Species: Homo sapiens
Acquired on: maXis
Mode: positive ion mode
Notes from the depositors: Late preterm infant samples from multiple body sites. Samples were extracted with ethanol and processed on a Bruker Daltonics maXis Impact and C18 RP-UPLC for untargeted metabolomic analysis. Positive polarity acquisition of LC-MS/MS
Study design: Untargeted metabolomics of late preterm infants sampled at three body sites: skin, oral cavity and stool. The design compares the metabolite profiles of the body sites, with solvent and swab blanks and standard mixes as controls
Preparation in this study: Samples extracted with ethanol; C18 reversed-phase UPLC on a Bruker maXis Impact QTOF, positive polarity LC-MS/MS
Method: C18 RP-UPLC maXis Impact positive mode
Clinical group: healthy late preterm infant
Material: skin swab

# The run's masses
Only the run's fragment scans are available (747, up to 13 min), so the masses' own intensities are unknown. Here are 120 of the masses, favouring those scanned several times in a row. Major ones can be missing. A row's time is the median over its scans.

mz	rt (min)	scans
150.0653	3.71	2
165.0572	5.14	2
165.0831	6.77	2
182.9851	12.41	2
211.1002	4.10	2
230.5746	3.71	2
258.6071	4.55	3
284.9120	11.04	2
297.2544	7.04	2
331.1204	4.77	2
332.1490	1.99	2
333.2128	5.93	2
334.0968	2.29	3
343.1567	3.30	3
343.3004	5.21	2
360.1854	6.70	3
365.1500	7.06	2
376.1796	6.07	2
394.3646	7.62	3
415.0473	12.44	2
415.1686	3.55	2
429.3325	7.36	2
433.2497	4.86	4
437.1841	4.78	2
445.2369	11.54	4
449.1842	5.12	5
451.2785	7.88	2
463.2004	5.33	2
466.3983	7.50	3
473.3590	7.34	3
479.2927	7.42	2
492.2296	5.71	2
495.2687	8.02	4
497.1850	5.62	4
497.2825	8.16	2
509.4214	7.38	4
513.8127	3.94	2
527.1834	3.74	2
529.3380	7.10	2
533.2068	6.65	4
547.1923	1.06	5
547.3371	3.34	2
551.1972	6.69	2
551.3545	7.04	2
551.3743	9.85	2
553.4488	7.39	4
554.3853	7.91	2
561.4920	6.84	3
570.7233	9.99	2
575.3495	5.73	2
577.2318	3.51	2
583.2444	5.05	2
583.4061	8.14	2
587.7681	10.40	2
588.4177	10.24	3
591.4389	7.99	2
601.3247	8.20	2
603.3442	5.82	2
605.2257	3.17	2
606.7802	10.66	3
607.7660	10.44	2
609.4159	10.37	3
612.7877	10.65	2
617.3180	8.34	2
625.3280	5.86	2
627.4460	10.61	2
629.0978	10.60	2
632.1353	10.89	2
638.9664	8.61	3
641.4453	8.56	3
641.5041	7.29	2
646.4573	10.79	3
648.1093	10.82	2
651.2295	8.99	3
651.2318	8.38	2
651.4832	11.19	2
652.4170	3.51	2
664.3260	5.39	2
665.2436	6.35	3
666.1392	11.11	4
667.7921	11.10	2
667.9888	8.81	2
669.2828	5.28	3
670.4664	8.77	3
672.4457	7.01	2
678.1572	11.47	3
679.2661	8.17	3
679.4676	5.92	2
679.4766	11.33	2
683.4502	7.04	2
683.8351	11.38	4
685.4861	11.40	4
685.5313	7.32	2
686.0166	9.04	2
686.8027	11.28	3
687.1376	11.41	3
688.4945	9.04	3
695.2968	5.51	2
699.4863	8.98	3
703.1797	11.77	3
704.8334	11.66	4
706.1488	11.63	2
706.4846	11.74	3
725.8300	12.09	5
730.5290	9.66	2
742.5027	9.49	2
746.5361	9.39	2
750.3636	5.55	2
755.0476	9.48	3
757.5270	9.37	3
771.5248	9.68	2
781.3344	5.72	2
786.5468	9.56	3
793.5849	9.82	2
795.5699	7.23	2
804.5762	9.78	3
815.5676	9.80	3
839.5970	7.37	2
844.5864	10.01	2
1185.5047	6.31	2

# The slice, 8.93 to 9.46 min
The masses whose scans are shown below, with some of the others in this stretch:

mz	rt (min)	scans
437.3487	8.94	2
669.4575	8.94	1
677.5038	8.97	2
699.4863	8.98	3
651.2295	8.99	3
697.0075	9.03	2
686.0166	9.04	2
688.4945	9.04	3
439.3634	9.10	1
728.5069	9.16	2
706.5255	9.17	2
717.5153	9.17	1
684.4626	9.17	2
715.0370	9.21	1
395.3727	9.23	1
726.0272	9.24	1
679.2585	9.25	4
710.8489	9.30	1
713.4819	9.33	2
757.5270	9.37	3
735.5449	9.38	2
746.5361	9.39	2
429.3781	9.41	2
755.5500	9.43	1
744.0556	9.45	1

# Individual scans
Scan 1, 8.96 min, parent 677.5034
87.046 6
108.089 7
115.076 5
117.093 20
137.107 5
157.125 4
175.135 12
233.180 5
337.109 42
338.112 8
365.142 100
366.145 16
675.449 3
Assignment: Best ion formula, uncertain: C37H70N2NaO7+. This scan alone may not settle the call.

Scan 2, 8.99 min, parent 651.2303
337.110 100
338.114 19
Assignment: Candidate ion formulas, none certain: C31H39O15+ 0.29.

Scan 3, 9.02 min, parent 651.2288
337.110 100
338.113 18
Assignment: Candidate ion formulas, none certain: C31H39O15+ 0.33.

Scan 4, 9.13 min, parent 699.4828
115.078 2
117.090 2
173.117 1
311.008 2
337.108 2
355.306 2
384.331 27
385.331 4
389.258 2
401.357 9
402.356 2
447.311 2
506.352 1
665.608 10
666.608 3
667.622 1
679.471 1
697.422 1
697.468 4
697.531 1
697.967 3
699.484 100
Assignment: A weak lead: PC 30:4, C38H68NO8P, [M+H]+. The selected precursor is its M+1 isotope peak. Estimated probability 0.58.

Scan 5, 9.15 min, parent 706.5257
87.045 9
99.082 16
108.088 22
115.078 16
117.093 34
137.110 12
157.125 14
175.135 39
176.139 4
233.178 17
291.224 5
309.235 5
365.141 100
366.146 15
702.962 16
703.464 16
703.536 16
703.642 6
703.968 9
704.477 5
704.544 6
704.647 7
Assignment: Best ion formula, uncertain: C41H73NO6P+. This ion alone may not settle the call.

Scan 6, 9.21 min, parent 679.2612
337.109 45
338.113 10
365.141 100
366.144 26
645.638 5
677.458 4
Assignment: Candidate ion formulas, none certain: C33H43O15+ 0.40.

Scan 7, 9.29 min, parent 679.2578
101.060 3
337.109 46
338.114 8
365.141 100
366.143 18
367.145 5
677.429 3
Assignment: Candidate ion formulas, none certain: C33H43O15+ 0.27; C31H44NaO15+ 0.08.

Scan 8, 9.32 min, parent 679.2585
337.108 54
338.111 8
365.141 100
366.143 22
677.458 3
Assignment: Candidate ion formulas, none certain: C33H43O15+ 0.35; C31H44NaO15+ 0.09.

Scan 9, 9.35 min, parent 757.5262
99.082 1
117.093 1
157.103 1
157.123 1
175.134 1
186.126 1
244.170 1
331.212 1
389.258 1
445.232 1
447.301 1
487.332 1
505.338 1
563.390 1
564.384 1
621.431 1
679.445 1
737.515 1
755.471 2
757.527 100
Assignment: Best ion formula, uncertain: C42H75N2NaO6P+. This ion alone may not settle the call. Estimated probability 0.85.
Peak assignments: 99.082 C6H11O+ | 157.123 C9H17O2+ | 175.134 C9H19O3+ | 757.527 precursor

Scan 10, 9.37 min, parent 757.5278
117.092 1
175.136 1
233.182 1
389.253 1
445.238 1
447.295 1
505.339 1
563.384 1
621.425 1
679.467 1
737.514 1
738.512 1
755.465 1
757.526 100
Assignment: Best ion formula, uncertain: C42H75N2NaO6P+. This ion alone may not settle the call. Estimated probability 0.87.
Peak assignments: 117.092 C6H13O2+ | 757.526 precursor

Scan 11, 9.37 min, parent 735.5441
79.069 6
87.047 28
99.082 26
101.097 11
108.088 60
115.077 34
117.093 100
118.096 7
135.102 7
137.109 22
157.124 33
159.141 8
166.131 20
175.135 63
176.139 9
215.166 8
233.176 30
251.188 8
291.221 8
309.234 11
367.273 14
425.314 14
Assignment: Best ion formula, uncertain: C42H76N2O6P+. This scan alone may not settle the call. Estimated probability 0.84.
Peak assignments: 99.082 C6H11O+ | 101.097 C6H13O+ | 115.077 C6H11O2+ | 117.093 C6H13O2+ | 135.102 C6H15O3+ | 157.124 C9H17O2+

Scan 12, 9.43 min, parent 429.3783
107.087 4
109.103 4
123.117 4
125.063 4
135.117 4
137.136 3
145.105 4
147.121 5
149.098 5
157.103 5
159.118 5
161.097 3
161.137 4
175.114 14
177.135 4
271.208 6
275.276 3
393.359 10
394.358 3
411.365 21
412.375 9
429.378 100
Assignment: [M+H]+ of C29H48O2; a weak lead is CCC(CCC(C)C1CCC2C3C(=O)C=C4CC(O)CCC4(C)C3CCC12C)C(C)C or something close to it. Estimated probability 0.51. Likely class: Steroids and steroid derivatives.
Peak assignments: 107.087 C8H11+ | 123.117 C9H15+ | 135.117 C10H15+ | 149.098 C10H13O+ | 157.103 C12H13+ | 159.118 C12H15+ | 161.097 C11H13O+ | 175.114 C12H15O+ | 271.208 C19H27O+ | 275.276 C20H35+ | 411.365 C29H47O+ (loss of H2O) | 429.378 precursor
Structure candidates for C29H48O2 [M+H]+, most likely first: CCC(CCC(C)C1CCC2C3C(=O)C=C4CC(O)CCC4(C)C3CCC12C)C(C)C (35%) | CCC(CCC(C)C1CCC2C3C(C=O)=C4CC(O)CCC4(C)C3CCC12C)C(C)C (7%) | Stigmastane-3,6-dione, CCC(CCC(C)C1CCC2C3CC(=O)C4CC(=O)CCC4(C)C3CCC12C)C(C)C (5%) | other (53%)

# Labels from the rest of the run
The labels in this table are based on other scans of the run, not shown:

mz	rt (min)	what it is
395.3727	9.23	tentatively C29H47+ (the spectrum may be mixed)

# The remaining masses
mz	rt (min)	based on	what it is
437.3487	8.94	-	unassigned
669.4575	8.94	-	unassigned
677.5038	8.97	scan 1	tentatively C37H70N2NaO7+
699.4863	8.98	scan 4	perhaps an isotope peak of C38H69NO8P+
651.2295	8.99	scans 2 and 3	unassigned
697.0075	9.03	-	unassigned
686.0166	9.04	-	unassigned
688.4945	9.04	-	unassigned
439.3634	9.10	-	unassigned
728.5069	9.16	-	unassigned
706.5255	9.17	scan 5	tentatively C41H73NO6P+
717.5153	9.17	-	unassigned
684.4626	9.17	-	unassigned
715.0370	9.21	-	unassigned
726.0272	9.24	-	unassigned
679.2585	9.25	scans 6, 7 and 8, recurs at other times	unassigned (perhaps background, or a peak's tail)
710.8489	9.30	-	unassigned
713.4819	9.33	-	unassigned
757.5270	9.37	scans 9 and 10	tentatively C42H75N2NaO6P+
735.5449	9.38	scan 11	tentatively C42H76N2O6P+
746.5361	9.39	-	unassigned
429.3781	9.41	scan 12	tentatively CCC(CCC(C)C1CCC2C3C(=O)C=C4CC(O)CCC4(C)C3CCC12C)C(C)C or an isomer, C29H48O2 [M+H]+
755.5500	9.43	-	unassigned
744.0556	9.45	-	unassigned